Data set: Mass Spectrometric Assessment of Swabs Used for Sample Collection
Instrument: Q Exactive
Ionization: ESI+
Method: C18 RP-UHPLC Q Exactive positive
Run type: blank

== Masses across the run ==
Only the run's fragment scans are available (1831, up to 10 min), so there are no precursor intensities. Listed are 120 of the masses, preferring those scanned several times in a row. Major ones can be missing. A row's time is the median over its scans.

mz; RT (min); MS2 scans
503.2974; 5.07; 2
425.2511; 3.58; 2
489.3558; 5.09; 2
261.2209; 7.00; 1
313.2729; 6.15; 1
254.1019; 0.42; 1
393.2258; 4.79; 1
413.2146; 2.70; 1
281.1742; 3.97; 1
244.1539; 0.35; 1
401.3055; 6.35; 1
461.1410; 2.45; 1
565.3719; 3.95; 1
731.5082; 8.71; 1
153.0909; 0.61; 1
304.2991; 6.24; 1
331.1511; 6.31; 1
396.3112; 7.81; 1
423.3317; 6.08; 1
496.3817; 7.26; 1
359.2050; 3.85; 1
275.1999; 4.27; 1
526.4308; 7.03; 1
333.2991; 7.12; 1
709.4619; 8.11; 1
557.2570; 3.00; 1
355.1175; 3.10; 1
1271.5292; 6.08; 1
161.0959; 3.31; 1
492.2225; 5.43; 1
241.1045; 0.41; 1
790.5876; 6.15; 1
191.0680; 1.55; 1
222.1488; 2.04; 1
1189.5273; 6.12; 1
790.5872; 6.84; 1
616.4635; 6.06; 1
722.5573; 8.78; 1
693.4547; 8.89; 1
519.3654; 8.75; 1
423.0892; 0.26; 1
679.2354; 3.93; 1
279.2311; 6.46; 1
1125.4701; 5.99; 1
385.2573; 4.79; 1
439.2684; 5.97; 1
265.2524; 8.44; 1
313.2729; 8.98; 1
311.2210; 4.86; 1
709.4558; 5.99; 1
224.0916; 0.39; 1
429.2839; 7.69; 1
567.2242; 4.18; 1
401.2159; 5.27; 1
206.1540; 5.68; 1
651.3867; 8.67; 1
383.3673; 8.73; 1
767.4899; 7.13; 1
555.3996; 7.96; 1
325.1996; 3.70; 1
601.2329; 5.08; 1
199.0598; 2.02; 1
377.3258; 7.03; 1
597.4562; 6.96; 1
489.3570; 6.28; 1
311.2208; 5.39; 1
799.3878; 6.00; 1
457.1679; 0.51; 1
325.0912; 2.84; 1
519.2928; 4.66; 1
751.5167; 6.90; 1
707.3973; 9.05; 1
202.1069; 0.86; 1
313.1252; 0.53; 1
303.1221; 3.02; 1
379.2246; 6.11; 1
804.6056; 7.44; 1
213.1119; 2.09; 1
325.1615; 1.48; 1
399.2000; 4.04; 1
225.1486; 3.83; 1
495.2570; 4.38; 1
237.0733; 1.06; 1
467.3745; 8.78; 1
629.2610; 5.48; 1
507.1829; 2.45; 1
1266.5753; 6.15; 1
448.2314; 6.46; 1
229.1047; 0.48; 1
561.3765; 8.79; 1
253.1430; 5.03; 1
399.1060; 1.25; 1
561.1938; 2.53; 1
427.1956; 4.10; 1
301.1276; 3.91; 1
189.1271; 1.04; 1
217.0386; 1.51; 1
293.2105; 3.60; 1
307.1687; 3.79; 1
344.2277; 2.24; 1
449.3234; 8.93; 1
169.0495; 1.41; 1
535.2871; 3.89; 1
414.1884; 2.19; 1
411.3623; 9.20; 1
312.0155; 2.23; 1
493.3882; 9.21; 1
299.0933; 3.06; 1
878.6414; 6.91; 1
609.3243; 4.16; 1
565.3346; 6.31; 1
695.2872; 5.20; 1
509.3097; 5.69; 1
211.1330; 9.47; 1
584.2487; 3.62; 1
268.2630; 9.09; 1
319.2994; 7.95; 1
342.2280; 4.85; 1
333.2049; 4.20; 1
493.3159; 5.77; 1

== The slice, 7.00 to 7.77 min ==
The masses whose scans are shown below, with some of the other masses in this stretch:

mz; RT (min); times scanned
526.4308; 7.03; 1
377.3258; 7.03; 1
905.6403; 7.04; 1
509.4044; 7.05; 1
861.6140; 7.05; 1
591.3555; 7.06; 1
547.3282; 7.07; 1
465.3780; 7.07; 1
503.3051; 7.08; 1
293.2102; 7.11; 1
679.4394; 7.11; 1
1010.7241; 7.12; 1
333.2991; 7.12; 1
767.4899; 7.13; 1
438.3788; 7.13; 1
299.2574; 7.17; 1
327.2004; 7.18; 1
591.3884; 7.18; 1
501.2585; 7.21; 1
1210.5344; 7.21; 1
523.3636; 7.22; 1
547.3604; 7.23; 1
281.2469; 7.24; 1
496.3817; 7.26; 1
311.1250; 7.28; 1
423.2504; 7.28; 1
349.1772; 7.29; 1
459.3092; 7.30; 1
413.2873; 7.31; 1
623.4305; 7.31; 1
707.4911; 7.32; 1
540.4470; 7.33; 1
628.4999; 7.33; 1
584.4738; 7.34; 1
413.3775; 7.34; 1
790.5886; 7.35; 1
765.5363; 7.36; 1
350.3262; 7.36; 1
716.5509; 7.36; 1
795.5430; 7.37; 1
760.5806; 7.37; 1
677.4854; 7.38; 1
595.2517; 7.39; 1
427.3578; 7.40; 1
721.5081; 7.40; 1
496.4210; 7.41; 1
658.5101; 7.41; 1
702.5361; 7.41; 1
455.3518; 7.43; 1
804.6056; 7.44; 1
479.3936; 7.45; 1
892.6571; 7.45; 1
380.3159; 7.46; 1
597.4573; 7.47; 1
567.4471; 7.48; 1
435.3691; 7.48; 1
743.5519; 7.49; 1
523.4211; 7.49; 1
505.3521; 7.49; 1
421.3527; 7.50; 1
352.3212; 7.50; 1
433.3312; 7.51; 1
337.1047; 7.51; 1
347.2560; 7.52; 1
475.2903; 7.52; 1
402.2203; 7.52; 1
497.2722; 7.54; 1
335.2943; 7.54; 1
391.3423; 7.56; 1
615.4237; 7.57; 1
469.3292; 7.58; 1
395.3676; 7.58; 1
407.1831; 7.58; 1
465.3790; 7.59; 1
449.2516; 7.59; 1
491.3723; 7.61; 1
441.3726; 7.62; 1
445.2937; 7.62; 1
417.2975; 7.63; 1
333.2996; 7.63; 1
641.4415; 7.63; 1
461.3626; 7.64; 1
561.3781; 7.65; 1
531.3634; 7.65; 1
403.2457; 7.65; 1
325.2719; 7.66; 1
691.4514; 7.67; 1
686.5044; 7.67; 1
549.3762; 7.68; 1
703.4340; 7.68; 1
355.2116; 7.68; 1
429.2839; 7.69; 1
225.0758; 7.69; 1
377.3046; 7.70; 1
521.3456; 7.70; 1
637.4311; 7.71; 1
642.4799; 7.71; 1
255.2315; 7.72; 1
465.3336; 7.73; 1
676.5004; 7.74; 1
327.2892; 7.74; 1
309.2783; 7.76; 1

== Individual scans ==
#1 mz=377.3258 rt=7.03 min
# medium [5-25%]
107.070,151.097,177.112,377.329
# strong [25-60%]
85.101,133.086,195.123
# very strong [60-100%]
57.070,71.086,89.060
[M+H]+ of C21H44O5; a weak lead is 2-[2-[2-(2-tridecoxyethoxy)ethoxy]ethoxy]ethanol, CCCCCCCCCCCCCOCCOCCOCCOCCO or something close to it. Estimated probability 0.58. Likely class: Organooxygen compounds.
Peak assignments:
- m/z 57.070 C4H9+
- m/z 71.086 C5H11+
- m/z 85.101 C6H13+
- m/z 107.070 C4H11O3+
- m/z 151.097 C6H15O4+
- m/z 195.123 C8H19O5+
- m/z 377.329 C21H45O5+ precursor

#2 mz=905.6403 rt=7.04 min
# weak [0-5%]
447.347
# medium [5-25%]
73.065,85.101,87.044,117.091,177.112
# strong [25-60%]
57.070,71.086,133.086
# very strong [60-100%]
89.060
Tentative composition C45H93O17+. Estimated probability 0.58.
Peak assignments:
- m/z 57.070 C4H9+
- m/z 71.086 C5H11+
- m/z 73.065 C4H9O+
- m/z 85.101 C6H13+
- m/z 87.044 C4H7O2+
- m/z 89.060 C4H9O2+
- m/z 117.091 C6H13O2+
- m/z 177.112 C8H17O4+
- m/z 447.347 C28H47O4+

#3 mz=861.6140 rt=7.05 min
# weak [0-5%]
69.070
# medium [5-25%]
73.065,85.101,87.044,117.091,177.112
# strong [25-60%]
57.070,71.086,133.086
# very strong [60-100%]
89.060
[M+H]+ of C43H88O16; a weak lead is CCCCCCCCCCCCCOCCOCCOCCOCCOCCOCCOCCOCCOCCOCCOCCOCCOCCOCCOCCO or something close to it. Estimated probability 0.58. Likely class: Organooxygen compounds.
Peak assignments:
- m/z 57.070 C4H9+
- m/z 69.070 C5H9+
- m/z 71.086 C5H11+
- m/z 73.065 C4H9O+
- m/z 85.101 C6H13+
- m/z 87.044 C4H7O2+
- m/z 89.060 C4H9O2+
- m/z 117.091 C6H13O2+
- m/z 177.112 C8H17O4+

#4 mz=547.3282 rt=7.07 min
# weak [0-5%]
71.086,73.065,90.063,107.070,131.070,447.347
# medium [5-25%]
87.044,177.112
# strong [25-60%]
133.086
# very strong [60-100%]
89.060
Small ions: 89.060 C4H9O2+, 87.044 C4H7O2+. Tentative formulas, best first: C28H51O8S+ 0.19; C31H47O8+ 0.14.

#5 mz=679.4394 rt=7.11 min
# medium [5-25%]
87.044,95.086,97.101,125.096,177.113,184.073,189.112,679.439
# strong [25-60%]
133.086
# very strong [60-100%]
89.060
Small ions: 97.101 C7H13+, 95.086 C7H11+, 89.060 C4H9O2+, 87.044 C4H7O2+. Tentative formulas, best first: C38H63O10+ 0.34; C36H64NaO10+ 0.08.

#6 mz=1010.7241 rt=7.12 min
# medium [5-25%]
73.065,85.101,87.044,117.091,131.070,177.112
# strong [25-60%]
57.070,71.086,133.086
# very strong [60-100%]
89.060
C49H104NO19+; most likely C49H100O19 as [M+NH4]+. No structure assigned. Estimated probability 0.84.
Peak assignments:
- m/z 57.070 C4H9+
- m/z 71.086 C5H11+
- m/z 73.065 C4H9O+
- m/z 85.101 C6H13+
- m/z 87.044 C4H7O2+
- m/z 89.060 C4H9O2+
- m/z 117.091 C6H13O2+
- m/z 131.070 C6H11O3+
- m/z 177.112 C8H17O4+
Ranked candidates for C49H100O19 [M+NH4]+:
- CCCCCCCCCCCCCOCCOCCOCCOCCOCCOCCOCCOCCOCCOCCOCCOCCOCCOCCOCCOCCOCCOCCO (0.18)
- CC(C)CCCCCCCCCCOCCOCCOCCOCCOCCOCCOCCOCCOCCOCCOCCOCCOCCOCCOCCOCCOCCOCCO (0.05)
- something else (0.77)

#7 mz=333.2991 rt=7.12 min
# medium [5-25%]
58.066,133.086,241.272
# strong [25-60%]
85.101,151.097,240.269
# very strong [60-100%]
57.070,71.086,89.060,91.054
[M+H]+ of C19H40O4; a weak lead is 2-[2-(2-tridecoxyethoxy)ethoxy]ethanol, CCCCCCCCCCCCCOCCOCCOCCO or something close to it. Estimated probability 0.57. Likely class: Organooxygen compounds.
Peak assignments:
- m/z 57.070 C4H9+
- m/z 71.086 C5H11+
- m/z 85.101 C6H13+
- m/z 91.054 C7H7+
- m/z 151.097 C6H15O4+

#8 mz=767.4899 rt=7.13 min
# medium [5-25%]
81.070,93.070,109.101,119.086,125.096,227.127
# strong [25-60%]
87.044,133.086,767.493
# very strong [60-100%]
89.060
Tentative composition C37H76KO13+. Another ion of the same compound would help confirm this. Estimated probability 0.62.
Peak assignments:
- m/z 81.070 C6H9+
- m/z 87.044 C4H7O2+
- m/z 89.060 C4H9O2+
- m/z 93.070 C7H9+
- m/z 109.101 C8H13+
- m/z 119.086 C9H11+
- m/z 227.127 C12H19O4+
- m/z 767.493 C37H76KO13+ precursor

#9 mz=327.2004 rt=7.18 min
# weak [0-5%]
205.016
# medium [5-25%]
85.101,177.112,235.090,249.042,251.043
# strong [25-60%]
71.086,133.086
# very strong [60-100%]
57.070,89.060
[M+H]+ of C14H30O8, probably heptaethylene glycol, OCCOCCOCCOCCOCCOCCOCCO. Estimated probability 0.70.
Peak assignments:
- m/z 57.070 C4H9+
- m/z 71.086 C5H11+
- m/z 85.101 C6H13+
- m/z 89.060 C4H9O2+ from *CCOCCO
- m/z 177.112 C8H17O4+ from *CCOCCOCCOCCO
Ranked candidates for C14H30O8 [M+H]+:
- heptaethylene glycol, OCCOCCOCCOCCOCCOCCOCCO (0.70)
- something else (0.30)

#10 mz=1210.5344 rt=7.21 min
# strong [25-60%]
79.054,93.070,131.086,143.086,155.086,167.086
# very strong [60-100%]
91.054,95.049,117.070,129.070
Small ions: 155.086 C12H11+, 143.086 C11H11+, 131.086 C10H11+, 129.070 C10H9+, 117.070 C9H9+, 95.049 C6H7O+, 93.070 C7H9+, 91.054 C7H7+, 79.054 C6H7+.

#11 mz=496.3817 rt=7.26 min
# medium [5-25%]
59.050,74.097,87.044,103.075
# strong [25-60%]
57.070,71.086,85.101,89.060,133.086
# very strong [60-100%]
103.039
Ion formula C25H54NO8+; adduct and structure open. Estimated probability 0.99. Likely class: Carboxylic acids and derivatives.
Peak assignments:
- m/z 57.070 C4H9+
- m/z 59.050 C3H7O+
- m/z 71.086 C5H11+
- m/z 85.101 C6H13+
- m/z 87.044 C4H7O2+
- m/z 89.060 C4H9O2+
- m/z 103.039 C4H7O3+
- m/z 103.075 C5H11O2+

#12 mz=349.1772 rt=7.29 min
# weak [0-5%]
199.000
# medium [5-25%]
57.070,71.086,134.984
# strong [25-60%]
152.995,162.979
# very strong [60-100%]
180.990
Ion formula C16H30O6P+; adduct and structure open. Another ion of the same compound would help confirm this. Estimated probability 0.90.
Peak assignments:
- m/z 57.070 C4H9+
- m/z 71.086 C5H11+
- m/z 134.984 C3H4O4P+
- m/z 152.995 C3H6O5P+
- m/z 162.979 C4H4O5P+
- m/z 180.990 C4H6O6P+

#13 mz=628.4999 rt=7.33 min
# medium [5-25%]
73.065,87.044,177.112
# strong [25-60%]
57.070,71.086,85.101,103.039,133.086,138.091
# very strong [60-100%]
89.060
Ion formula C32H70NO10+; adduct and structure open. Estimated probability 0.99. Likely class: Organooxygen compounds.
Peak assignments:
- m/z 57.070 C4H9+
- m/z 71.086 C5H11+
- m/z 73.065 C4H9O+
- m/z 85.101 C6H13+
- m/z 87.044 C4H7O2+
- m/z 89.060 C4H9O2+
- m/z 103.039 C4H7O3+
- m/z 177.112 C8H17O4+

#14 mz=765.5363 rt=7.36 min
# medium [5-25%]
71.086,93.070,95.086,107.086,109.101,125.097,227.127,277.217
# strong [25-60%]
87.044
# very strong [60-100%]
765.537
C38H78NaO13+; most likely C38H78O13 as [M+Na]+. No structure assigned. Estimated probability 0.81. Likely class: Organooxygen compounds. Another ion of the same compound would help confirm this.
Peak assignments:
- m/z 71.086 C5H11+
- m/z 87.044 C4H7O2+
- m/z 93.070 C7H9+
- m/z 95.086 C7H11+
- m/z 107.086 C8H11+
- m/z 109.101 C8H13+
- m/z 227.127 C12H19O4+
- m/z 277.217 C18H29O2+
- m/z 765.537 C38H78NaO13+ precursor

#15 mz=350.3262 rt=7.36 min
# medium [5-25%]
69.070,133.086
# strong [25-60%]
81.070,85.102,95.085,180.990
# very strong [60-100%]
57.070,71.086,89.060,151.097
C19H44NO4+; most likely C19H40O4 as [M+NH4]+. No structure assigned. Estimated probability 0.92. Likely class: Organooxygen compounds.
Peak assignments:
- m/z 57.070 C4H9+
- m/z 69.070 C5H9+
- m/z 71.086 C5H11+
- m/z 81.070 C6H9+
- m/z 85.102 C6H13+
- m/z 95.085 C7H11+
- m/z 151.097 C6H15O4+
Ranked candidates for C19H40O4 [M+NH4]+:
- 2-[2-(2-tridecoxyethoxy)ethoxy]ethanol, CCCCCCCCCCCCCOCCOCCOCCO (0.44)
- 2-[2-[2-(11-methyldodecoxy)ethoxy]ethoxy]ethanol, CC(C)CCCCCCCCCCOCCOCCOCCO (0.04)
- something else (0.52)

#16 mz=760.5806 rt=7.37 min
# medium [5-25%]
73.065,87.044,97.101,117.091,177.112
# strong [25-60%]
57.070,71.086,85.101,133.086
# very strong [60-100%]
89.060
Comes out with scan 14, and the two masses fit one molecule, C38H78O13, as [M+Na]+ there and [M+NH4]+ here. [M+NH4]+ of C38H78O13; a weak lead is CCCCCCCCCCCCCCOCCOCCOCCOCCOCCOCCOCCOCCOCCOCCOCCOCCO or something close to it. Estimated probability 0.53. Likely class: Organooxygen compounds.
Peak assignments:
- m/z 57.070 C4H9+
- m/z 71.086 C5H11+
- m/z 73.065 C4H9O+
- m/z 85.101 C6H13+
- m/z 87.044 C4H7O2+
- m/z 89.060 C4H9O2+
- m/z 97.101 C7H13+
- m/z 117.091 C6H13O2+
- m/z 177.112 C8H17O4+

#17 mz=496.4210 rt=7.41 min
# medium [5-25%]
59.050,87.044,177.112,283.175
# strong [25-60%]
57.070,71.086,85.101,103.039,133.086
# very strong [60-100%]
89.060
C26H58NO7+; most likely C26H54O7 as [M+NH4]+. No structure assigned. Estimated probability 0.98. Likely class: Organooxygen compounds.
Peak assignments:
- m/z 57.070 C4H9+
- m/z 59.050 C3H7O+
- m/z 71.086 C5H11+
- m/z 85.101 C6H13+
- m/z 87.044 C4H7O2+
- m/z 103.039 C4H7O3+
- m/z 283.175 C12H27O7+
Ranked candidates for C26H54O7 [M+NH4]+:
- 3,6,9,12,15,18-Hexaoxadotriacontan-1-ol, CCCCCCCCCCCCCCOCCOCCOCCOCCOCCOCCO (0.48)
- something else (0.52)

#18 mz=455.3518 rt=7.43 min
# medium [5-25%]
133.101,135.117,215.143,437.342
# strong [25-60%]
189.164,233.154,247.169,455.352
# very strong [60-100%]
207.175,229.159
Ion formula C30H47O3+; adduct and structure open. Estimated probability 1.00. Likely class: Prenol lipids.
Peak assignments:
- m/z 135.117 C10H15+
- m/z 189.164 C14H21+
- m/z 207.175 C14H23O+
- m/z 215.143 C15H19O+
- m/z 229.159 C16H21O+
- m/z 233.154 C15H21O2+
- m/z 247.169 C16H23O2+
- m/z 437.342 C30H45O2+ (H2O lost)
- m/z 455.352 C30H47O3+ precursor

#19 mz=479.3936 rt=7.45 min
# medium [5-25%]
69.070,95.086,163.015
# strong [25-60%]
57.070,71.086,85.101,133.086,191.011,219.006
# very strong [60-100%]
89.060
Elutes with scan 17, and the two masses fit one molecule, C26H54O7, as [M+NH4]+ there and [M+H]+ here. [M+H]+ of C26H54O7; a weak lead is 3,6,9,12,15,18-Hexaoxadotriacontan-1-ol, CCCCCCCCCCCCCCOCCOCCOCCOCCOCCOCCO or something close to it. Estimated probability 0.61. Likely class: Organooxygen compounds. A better scan would help confirm this.
Peak assignments:
- m/z 57.070 C4H9+
- m/z 69.070 C5H9+
- m/z 71.086 C5H11+
- m/z 85.101 C6H13+
- m/z 95.086 C7H11+

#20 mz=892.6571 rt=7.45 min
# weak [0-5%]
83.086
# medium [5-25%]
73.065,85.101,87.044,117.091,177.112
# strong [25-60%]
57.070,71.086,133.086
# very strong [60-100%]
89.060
C44H94NO16+; most likely C44H90O16 as [M+NH4]+. No structure assigned. Estimated probability 0.93. Likely class: Organooxygen compounds.
Peak assignments:
- m/z 57.070 C4H9+
- m/z 71.086 C5H11+
- m/z 73.065 C4H9O+
- m/z 83.086 C6H11+
- m/z 85.101 C6H13+
- m/z 87.044 C4H7O2+
- m/z 89.060 C4H9O2+
- m/z 117.091 C6H13O2+
- m/z 177.112 C8H17O4+

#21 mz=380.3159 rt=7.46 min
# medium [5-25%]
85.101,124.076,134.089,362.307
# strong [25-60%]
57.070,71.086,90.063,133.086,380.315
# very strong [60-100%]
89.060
Tentative composition C23H42NO3+. Estimated probability 0.86.
Peak assignments:
- m/z 57.070 C4H9+
- m/z 71.086 C5H11+
- m/z 85.101 C6H13+
- m/z 124.076 C7H10NO+
- m/z 362.307 C23H40NO2+ (H2O lost)
- m/z 380.315 C23H42NO3+ precursor

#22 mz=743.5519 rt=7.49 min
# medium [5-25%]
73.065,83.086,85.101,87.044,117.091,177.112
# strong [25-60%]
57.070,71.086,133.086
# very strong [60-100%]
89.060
C38H79O13+; most likely C38H78O13 as [M+H]+. No structure assigned. Estimated probability 0.96. Likely class: Organooxygen compounds.
Peak assignments:
- m/z 57.070 C4H9+
- m/z 71.086 C5H11+
- m/z 73.065 C4H9O+
- m/z 83.086 C6H11+
- m/z 85.101 C6H13+
- m/z 87.044 C4H7O2+
- m/z 89.060 C4H9O2+
- m/z 117.091 C6H13O2+
- m/z 177.112 C8H17O4+
Ranked candidates for C38H78O13 [M+H]+:
- CCCCCCCCCCCCCCOCCOCCOCCOCCOCCOCCOCCOCCOCCOCCOCCOCCO (0.48)
- something else (0.52)

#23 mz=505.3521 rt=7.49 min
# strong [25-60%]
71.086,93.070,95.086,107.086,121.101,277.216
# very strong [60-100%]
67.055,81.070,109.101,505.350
Ion formula C30H49O6+; adduct and structure open. Estimated probability 0.93.
Peak assignments:
- m/z 67.055 C5H7+
- m/z 71.086 C5H11+
- m/z 81.070 C6H9+
- m/z 93.070 C7H9+
- m/z 95.086 C7H11+
- m/z 107.086 C8H11+
- m/z 109.101 C8H13+
- m/z 277.216 C18H29O2+
- m/z 505.350 C30H49O6+ precursor

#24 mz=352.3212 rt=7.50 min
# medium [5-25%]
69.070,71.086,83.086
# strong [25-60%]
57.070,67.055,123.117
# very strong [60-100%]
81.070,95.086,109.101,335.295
Tentatively the lipid FA 22:3 (C22H38O2, [M+NH4]+). Estimated probability 0.54.
Peak assignments:
- m/z 57.070 C4H9+
- m/z 67.055 C5H7+
- m/z 69.070 C5H9+
- m/z 71.086 C5H11+
- m/z 81.070 C6H9+
- m/z 83.086 C6H11+
- m/z 95.086 C7H11+
- m/z 109.101 C8H13+
- m/z 123.117 C9H15+
- m/z 335.295 C22H39O2+ (NH3 lost)

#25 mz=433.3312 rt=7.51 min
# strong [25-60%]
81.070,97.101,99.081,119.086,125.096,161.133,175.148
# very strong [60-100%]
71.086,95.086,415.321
Ion formula C27H45O4+; adduct and structure open. Estimated probability 0.97.
Peak assignments:
- m/z 71.086 C5H11+
- m/z 81.070 C6H9+
- m/z 95.086 C7H11+
- m/z 97.101 C7H13+
- m/z 99.081 C6H11O+
- m/z 119.086 C9H11+
- m/z 161.133 C12H17+
- m/z 175.148 C13H19+
- m/z 415.321 C27H43O3+ (H2O lost)

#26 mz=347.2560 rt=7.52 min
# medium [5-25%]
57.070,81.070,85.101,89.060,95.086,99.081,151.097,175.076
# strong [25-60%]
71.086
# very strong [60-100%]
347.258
Ion formula C20H36NaO3+; adduct and structure open. Another ion of the same compound would help confirm this. Estimated probability 0.93.
Peak assignments:
- m/z 57.070 C4H9+
- m/z 71.086 C5H11+
- m/z 81.070 C6H9+
- m/z 85.101 C6H13+
- m/z 95.086 C7H11+
- m/z 99.081 C6H11O+
- m/z 347.258 C20H36NaO3+ precursor

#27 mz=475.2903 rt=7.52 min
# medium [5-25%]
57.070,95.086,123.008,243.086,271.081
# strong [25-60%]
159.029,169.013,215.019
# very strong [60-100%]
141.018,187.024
C24H43O9+; most likely C24H42O9 as [M+H]+. No structure assigned. Estimated probability 0.94. Likely class: Carboxylic acids and derivatives.
Peak assignments:
- m/z 57.070 C4H9+
- m/z 95.086 C7H11+
- m/z 141.018 C6H5O4+
- m/z 159.029 C6H7O5+
- m/z 169.013 C7H5O5+
- m/z 187.024 C7H7O6+
- m/z 215.019 C8H7O7+
- m/z 243.086 C11H15O6+

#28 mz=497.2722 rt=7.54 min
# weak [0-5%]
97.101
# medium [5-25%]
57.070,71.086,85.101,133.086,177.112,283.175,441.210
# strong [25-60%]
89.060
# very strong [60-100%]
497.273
Elutes with scan 27, and together they fit one molecule, C24H42O9, as [M+H]+ there and [M+Na]+ here. The ion is then C24H42NaO9+.
Peak assignments:
- m/z 57.070 C4H9+
- m/z 71.086 C5H11+
- m/z 85.101 C6H13+
- m/z 89.060 C4H9O2+
- m/z 97.101 C7H13+
- m/z 177.112 C8H17O4+
- m/z 283.175 C12H27O7+
- m/z 441.210 C20H34NaO9+ (C4H8 lost)
- m/z 497.273 C24H42NaO9+ precursor

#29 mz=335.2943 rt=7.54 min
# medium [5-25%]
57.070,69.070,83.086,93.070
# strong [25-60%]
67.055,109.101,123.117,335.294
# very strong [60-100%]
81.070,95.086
Elutes with scan 24, and the two masses fit one molecule, C22H38O2, as [M+NH4]+ there and [M+H]+ here. The ion is then C22H39O2+.
Peak assignments:
- m/z 57.070 C4H9+
- m/z 67.055 C5H7+
- m/z 69.070 C5H9+
- m/z 81.070 C6H9+
- m/z 83.086 C6H11+
- m/z 93.070 C7H9+
- m/z 95.086 C7H11+
- m/z 109.101 C8H13+
- m/z 123.117 C9H15+
- m/z 335.294 C22H39O2+ precursor

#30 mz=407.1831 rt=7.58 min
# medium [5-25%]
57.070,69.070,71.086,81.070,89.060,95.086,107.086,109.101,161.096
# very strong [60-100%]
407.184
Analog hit: Gibberellin A4&A7 | C=C1CC23CC1CCC2C12C=CC(O)C(C)(C(=O)O1)C2C3C(=O)O | [M+Na]+ | delta +54.0470 | +C4H6. So [M+Na]+ of C23H28O5. The link is tentative.
Peak assignments:
- m/z 57.070 C4H9+
- m/z 69.070 C5H9+
- m/z 71.086 C5H11+
- m/z 81.070 C6H9+
- m/z 95.086 C7H11+
- m/z 107.086 C8H11+
- m/z 109.101 C8H13+
- m/z 161.096 C11H13O+
- m/z 407.184 C23H28NaO5+ precursor

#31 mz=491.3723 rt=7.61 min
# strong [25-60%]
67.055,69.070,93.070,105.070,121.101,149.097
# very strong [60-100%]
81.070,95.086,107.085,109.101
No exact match. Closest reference: Panaxatriol, CC1(C)CCCC(C)(C2CCC3(C)C2C(O)CC2C4(C)CCC(O)C(C)(C)C4C(O)CC23C)O1 ([M+H]+ 477.3938), shifted by +13.9793 (+O -H2). Likely C30H50O5, observed as [M+H]+. The formula is firmer than the structure.
Peak assignments:
- m/z 67.055 C5H7+
- m/z 69.070 C5H9+
- m/z 81.070 C6H9+
- m/z 93.070 C7H9+
- m/z 95.086 C7H11+
- m/z 105.070 C8H9+
- m/z 107.085 C8H11+
- m/z 109.101 C8H13+
- m/z 149.097 C10H13O+

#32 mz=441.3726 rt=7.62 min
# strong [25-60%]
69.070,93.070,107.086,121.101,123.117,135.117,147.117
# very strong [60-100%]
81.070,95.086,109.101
Ion formula C30H49O2+; adduct and structure open. Estimated probability 1.00. Likely class: Prenol lipids.
Peak assignments:
- m/z 69.070 C5H9+
- m/z 81.070 C6H9+
- m/z 93.070 C7H9+
- m/z 95.086 C7H11+
- m/z 107.086 C8H11+
- m/z 109.101 C8H13+
- m/z 123.117 C9H15+
- m/z 135.117 C10H15+
- m/z 147.117 C11H15+

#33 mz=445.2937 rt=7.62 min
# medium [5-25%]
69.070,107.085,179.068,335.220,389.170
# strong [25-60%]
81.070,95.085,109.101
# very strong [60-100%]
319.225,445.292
Small ions: 109.101 C8H13+, 107.085 C8H11+, 95.085 C7H11+, 81.070 C6H9+, 69.070 C5H9+.

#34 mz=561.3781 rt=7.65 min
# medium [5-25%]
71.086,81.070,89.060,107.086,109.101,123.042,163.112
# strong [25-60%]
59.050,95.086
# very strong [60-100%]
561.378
Tentative composition C33H53O7+. Estimated probability 0.84.
Peak assignments:
- m/z 59.050 C3H7O+
- m/z 71.086 C5H11+
- m/z 81.070 C6H9+
- m/z 95.086 C7H11+
- m/z 107.086 C8H11+
- m/z 109.101 C8H13+
- m/z 163.112 C11H15O+
- m/z 561.378 C33H53O7+ precursor

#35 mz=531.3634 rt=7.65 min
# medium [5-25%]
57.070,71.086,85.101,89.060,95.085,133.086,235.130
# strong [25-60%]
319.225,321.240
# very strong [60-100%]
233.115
Small ions: 95.085 C7H11+, 89.060 C4H9O2+, 85.101 C6H13+, 71.086 C5H11+, 57.070 C4H9+.

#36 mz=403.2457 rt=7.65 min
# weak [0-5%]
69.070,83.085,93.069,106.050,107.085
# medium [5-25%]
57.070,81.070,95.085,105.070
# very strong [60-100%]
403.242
Small ions: 107.085 C8H11+, 106.050 C3H8NO3+, 105.070 C8H9+, 95.085 C7H11+, 93.069 C7H9+, 83.085 C6H11+, 81.070 C6H9+, 69.070 C5H9+, 57.070 C4H9+.

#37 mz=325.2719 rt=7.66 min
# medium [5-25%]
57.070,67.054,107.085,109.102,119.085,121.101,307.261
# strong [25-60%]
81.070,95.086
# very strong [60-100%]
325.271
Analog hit: 8-hydroxy-8-(3-octyloxiran-2-yl)octanoic acid | CCCCCCCCC1OC1C(O)CCCCCCC(=O)O | [M+H-H2O]+ | delta +28.0313 | +C2H4. Ion formula C20H37O3+. Most simply C2H4 more (chain two carbons longer, or two methyls), position undetermined. The link is tentative.
Peak assignments:
- m/z 57.070 C4H9+
- m/z 67.054 C5H7+
- m/z 81.070 C6H9+
- m/z 95.086 C7H11+
- m/z 107.085 C8H11+
- m/z 109.102 C8H13+
- m/z 119.085 C9H11+
- m/z 325.271 C20H37O3+ precursor

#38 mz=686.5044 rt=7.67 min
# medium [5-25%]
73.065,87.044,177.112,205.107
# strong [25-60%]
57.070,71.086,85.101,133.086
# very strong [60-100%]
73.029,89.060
C34H72NO12+; most likely C34H68O12 as [M+NH4]+. No structure assigned. Estimated probability 0.97. Likely class: Carboxylic acids and derivatives.
Peak assignments:
- m/z 57.070 C4H9+
- m/z 71.086 C5H11+
- m/z 73.029 C3H5O2+
- m/z 73.065 C4H9O+
- m/z 85.101 C6H13+
- m/z 87.044 C4H7O2+
- m/z 89.060 C4H9O2+
- m/z 177.112 C8H17O4+
- m/z 205.107 C9H17O5+
Ranked candidates for C34H68O12 [M+NH4]+:
- CCCCCCCCCCCCCOCCOCCOCCOCCOCCOCCOCCOCCOCCOCCC(=O)O (0.17)
- CCCCCCCCCCCCCOCCOCCOCCOCCOCCOCCOCCOCCOCCOCCOC=O (in silico) (0.12)
- something else (0.71)

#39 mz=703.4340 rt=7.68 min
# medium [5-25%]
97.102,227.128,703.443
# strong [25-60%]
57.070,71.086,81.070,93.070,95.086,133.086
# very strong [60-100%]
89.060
Small ions: 97.102 C7H13+, 95.086 C7H11+, 93.070 C7H9+, 89.060 C4H9O2+, 81.070 C6H9+, 71.086 C5H11+, 57.070 C4H9+. Tentative formulas, best first: C40H64O8P+ 0.18.

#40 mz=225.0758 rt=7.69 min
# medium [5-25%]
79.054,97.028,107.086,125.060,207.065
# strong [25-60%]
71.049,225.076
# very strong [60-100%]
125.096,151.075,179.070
Ion formula C11H13O5+; adduct and structure open. Estimated probability 1.00.
Peak assignments:
- m/z 71.049 C4H7O+
- m/z 79.054 C6H7+
- m/z 97.028 C5H5O2+
- m/z 107.086 C8H11+
- m/z 125.060 C7H9O2+
- m/z 151.075 C9H11O2+ (C2H2O3 lost)
- m/z 179.070 C10H11O3+ (CH2O2 lost)
- m/z 207.065 C11H11O4+ (H2O lost)
- m/z 225.076 C11H13O5+ precursor

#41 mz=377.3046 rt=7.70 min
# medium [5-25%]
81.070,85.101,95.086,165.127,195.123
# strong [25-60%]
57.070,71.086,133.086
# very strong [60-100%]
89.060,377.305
Ion formula C24H41O3+; adduct and structure open. Estimated probability 0.99.
Peak assignments:
- m/z 57.070 C4H9+
- m/z 71.086 C5H11+
- m/z 81.070 C6H9+
- m/z 85.101 C6H13+
- m/z 95.086 C7H11+
- m/z 165.127 C11H17O+
- m/z 377.305 C24H41O3+ precursor

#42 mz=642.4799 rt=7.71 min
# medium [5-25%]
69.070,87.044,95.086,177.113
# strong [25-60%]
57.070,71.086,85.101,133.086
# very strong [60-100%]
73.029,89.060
C32H68NO11+; most likely C32H64O11 as [M+NH4]+. No structure assigned. Estimated probability 0.97.
Peak assignments:
- m/z 57.070 C4H9+
- m/z 69.070 C5H9+
- m/z 71.086 C5H11+
- m/z 73.029 C3H5O2+
- m/z 85.101 C6H13+
- m/z 87.044 C4H7O2+
- m/z 89.060 C4H9O2+
- m/z 95.086 C7H11+
- m/z 177.113 C8H17O4+
Ranked candidates for C32H64O11 [M+NH4]+:
- CCCCCCCCCCCCCOCCOCCOCCOCCOCCOCCOCCOCCOCCOC=O (in silico) (0.15)
- CCCCCCCCCCCCCOCCOCCOCCOCCOCCOCCOCCOCCOCCC(=O)O (0.05)
- something else (0.80)

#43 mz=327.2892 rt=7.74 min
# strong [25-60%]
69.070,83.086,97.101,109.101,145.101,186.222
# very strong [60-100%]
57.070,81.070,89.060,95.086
C20H39O3+; most likely C20H38O3 as [M+H]+. No structure assigned. Estimated probability 0.71.
Peak assignments:
- m/z 57.070 C4H9+
- m/z 69.070 C5H9+
- m/z 81.070 C6H9+
- m/z 83.086 C6H11+
- m/z 95.086 C7H11+
- m/z 97.101 C7H13+
- m/z 109.101 C8H13+
- m/z 145.101 C11H13+
Ranked candidates for C20H38O3 [M+H]+:
- ethyl 8-(3-octyloxiran-2-yl)octanoate, CCCCCCCCC1OC1CCCCCCCC(=O)OCC (0.15)
- something else (0.85)

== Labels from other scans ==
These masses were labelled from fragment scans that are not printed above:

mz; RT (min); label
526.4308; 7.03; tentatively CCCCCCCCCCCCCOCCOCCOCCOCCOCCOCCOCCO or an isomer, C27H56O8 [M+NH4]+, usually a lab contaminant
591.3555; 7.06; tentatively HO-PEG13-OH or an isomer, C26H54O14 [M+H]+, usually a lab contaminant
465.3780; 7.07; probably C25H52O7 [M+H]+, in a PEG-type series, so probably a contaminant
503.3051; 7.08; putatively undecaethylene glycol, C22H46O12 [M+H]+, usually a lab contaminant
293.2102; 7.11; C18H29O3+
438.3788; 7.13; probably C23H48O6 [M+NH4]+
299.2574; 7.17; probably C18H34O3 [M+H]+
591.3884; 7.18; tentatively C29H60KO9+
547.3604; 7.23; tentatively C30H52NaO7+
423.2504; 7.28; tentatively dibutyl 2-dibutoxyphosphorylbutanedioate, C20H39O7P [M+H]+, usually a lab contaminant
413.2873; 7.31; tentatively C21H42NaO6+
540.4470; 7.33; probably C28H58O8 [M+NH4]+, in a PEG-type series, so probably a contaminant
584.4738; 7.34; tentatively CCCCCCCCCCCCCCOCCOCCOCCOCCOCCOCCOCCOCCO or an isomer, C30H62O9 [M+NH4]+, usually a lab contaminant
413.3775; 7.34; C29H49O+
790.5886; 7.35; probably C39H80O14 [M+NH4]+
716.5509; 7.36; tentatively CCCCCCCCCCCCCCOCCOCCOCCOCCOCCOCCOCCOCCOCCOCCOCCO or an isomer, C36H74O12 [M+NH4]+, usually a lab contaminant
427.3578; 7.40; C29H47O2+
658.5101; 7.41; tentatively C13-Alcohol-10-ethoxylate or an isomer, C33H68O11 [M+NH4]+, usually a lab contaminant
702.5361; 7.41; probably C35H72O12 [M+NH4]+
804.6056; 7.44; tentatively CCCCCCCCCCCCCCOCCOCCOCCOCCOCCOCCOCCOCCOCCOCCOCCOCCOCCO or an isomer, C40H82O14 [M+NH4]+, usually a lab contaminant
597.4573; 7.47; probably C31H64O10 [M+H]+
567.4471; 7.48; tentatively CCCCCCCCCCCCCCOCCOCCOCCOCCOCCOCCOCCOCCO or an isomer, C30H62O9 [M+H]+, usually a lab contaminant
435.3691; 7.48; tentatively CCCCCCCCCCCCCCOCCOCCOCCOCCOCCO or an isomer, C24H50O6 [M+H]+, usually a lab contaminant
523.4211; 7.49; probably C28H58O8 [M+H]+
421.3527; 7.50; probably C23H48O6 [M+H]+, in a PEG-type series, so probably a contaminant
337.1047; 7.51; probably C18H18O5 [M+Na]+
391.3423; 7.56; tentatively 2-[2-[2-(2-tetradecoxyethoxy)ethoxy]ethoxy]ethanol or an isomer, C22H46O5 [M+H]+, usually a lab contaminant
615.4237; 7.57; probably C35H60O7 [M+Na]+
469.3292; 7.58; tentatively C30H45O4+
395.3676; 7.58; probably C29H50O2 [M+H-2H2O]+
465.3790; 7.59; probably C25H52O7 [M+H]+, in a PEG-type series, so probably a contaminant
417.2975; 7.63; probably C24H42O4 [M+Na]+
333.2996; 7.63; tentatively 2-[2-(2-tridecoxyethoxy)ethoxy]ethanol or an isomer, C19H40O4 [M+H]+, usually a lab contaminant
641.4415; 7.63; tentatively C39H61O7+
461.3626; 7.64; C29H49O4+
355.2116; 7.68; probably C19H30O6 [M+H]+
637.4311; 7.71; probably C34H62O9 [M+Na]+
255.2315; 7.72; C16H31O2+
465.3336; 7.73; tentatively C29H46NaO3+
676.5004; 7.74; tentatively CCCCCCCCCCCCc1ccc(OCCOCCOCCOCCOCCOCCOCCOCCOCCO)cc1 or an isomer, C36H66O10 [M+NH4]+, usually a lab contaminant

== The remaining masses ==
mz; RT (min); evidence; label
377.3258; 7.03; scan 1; tentatively 2-[2-[2-(2-tridecoxyethoxy)ethoxy]ethoxy]ethanol or an isomer, C21H44O5 [M+H]+, usually a lab contaminant
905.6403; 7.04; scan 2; tentatively C45H93O17+, in a PEG-type series, so probably a contaminant
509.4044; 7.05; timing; probably [M+H]+ of the molecule that gives 526.4308 (tentatively CCCCCCCCCCCCCOCCOCCOCCOCCOCCOCCOCCO or an isomer), usually a lab contaminant
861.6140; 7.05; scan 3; tentatively CCCCCCCCCCCCCOCCOCCOCCOCCOCCOCCOCCOCCOCCOCCOCCOCCOCCOCCOCCO or an isomer, C43H88O16 [M+H]+, usually a lab contaminant
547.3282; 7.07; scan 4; unknown
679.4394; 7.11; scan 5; unknown
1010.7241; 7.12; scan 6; probably C49H100O19 [M+NH4]+
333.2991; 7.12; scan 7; tentatively 2-[2-(2-tridecoxyethoxy)ethoxy]ethanol or an isomer, C19H40O4 [M+H]+, usually a lab contaminant
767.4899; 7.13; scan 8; tentatively C37H76KO13+
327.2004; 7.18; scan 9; likely heptaethylene glycol, C14H30O8 [M+H]+, usually a lab contaminant
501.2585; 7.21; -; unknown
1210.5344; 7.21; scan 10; unknown
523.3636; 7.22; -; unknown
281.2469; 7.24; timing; probably [M+H-H2O]+ of the molecule that gives 299.2574 (C18H34O3)
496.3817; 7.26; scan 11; C25H54NO8+
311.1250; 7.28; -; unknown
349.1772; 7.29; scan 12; probably C16H30O6P+
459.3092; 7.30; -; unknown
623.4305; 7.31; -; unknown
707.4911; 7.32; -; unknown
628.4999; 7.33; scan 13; C32H70NO10+, in a PEG-type series, so probably a contaminant
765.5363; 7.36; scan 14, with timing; probably [M+Na]+ of the molecule that gives 760.5806 (C38H78O13), usually a lab contaminant
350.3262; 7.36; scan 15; probably C19H40O4 [M+NH4]+
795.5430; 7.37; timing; probably [M+Na]+ of the molecule that gives 790.5886 (C39H80O14)
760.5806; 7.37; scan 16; tentatively CCCCCCCCCCCCCCOCCOCCOCCOCCOCCOCCOCCOCCOCCOCCOCCOCCO or an isomer, C38H78O13 [M+NH4]+, usually a lab contaminant
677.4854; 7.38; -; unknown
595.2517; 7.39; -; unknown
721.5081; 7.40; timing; probably [M+Na]+ of the molecule that gives 716.5509 (C36H74O12), usually a lab contaminant
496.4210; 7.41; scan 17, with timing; probably [M+NH4]+ of the molecule that gives 479.3936 (tentatively 3,6,9,12,15,18-Hexaoxadotriacontan-1-ol or an isomer), usually a lab contaminant
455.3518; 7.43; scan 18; C30H47O3+
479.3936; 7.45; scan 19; tentatively 3,6,9,12,15,18-Hexaoxadotriacontan-1-ol or an isomer, C26H54O7 [M+H]+, usually a lab contaminant
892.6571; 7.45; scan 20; probably C44H90O16 [M+NH4]+
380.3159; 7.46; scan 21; tentatively C23H42NO3+
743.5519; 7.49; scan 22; probably C38H78O13 [M+H]+
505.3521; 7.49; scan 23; C30H49O6+
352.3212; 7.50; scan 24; tentatively FA 22:3, C22H38O2 [M+NH4]+
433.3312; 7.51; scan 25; C27H45O4+
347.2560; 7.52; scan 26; probably C20H36NaO3+
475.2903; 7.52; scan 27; probably C24H42O9 [M+H]+
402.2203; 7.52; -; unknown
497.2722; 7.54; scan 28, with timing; probably [M+Na]+ of the molecule that gives 475.2903 (C24H42O9)
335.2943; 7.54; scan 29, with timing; probably [M+H]+ of the molecule that gives 352.3212 (tentatively FA 22:3)
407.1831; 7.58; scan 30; probably C23H28O5 [M+Na]+
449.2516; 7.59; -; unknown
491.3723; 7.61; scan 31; probably C30H50O5 [M+H]+
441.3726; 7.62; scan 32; C30H49O2+
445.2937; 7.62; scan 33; unknown
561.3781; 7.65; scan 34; tentatively C33H53O7+
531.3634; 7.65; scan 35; unknown
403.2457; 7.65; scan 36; unknown
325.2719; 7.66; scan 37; C20H37O3+
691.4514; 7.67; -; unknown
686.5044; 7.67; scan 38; probably C34H68O12 [M+NH4]+
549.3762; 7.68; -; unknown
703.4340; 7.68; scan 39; unknown
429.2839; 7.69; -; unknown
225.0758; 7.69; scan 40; C11H13O5+
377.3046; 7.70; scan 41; C24H41O3+
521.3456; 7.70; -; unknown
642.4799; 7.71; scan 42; probably C32H64O11 [M+NH4]+
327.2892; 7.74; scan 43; probably C20H38O3 [M+H]+
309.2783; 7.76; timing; probably [M+H-H2O]+ of the molecule that gives 327.2892 (C20H38O3)

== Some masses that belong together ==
- At 7.03 min, 2 masses probably come from one molecule, tentatively CCCCCCCCCCCCCOCCOCCOCCOCCOCCOCCOCCO or an isomer (C27H56O8), usually a lab contaminant: 526.4308 [M+NH4]+ and 509.4044 [M+H]+.
- At 7.17 min, 2 masses probably come from one molecule, C18H34O3: 299.2574 [M+H]+ and 281.2469 [M+H-H2O]+.
- At 7.35 min, 2 masses probably come from one molecule, C39H80O14: 790.5886 [M+NH4]+ and 795.5430 [M+Na]+.
- At 7.36 min, 2 masses probably come from one molecule, tentatively CCCCCCCCCCCCCCOCCOCCOCCOCCOCCOCCOCCOCCOCCOCCOCCO or an isomer (C36H74O12), usually a lab contaminant: 716.5509 [M+NH4]+ and 721.5081 [M+Na]+.
- At 7.37 min, 2 masses probably come from one molecule, tentatively CCCCCCCCCCCCCCOCCOCCOCCOCCOCCOCCOCCOCCOCCOCCOCCOCCO or an isomer (C38H78O13), usually a lab contaminant: 760.5806 [M+NH4]+ and 765.5363 [M+Na]+.
- At 7.45 min, 2 masses probably come from one molecule, tentatively 3,6,9,12,15,18-Hexaoxadotriacontan-1-ol or an isomer (C26H54O7), usually a lab contaminant: 479.3936 [M+H]+ and 496.4210 [M+NH4]+.
- At 7.50 min, 2 masses probably come from one molecule, tentatively FA 22:3 (C22H38O2): 352.3212 [M+NH4]+ and 335.2943 [M+H]+.
- At 7.52 min, 2 masses probably come from one molecule, C24H42O9: 475.2903 [M+H]+ and 497.2722 [M+Na]+.
- At 7.74 min, 2 masses probably come from one molecule, C20H38O3: 327.2892 [M+H]+ and 309.2783 [M+H-H2O]+.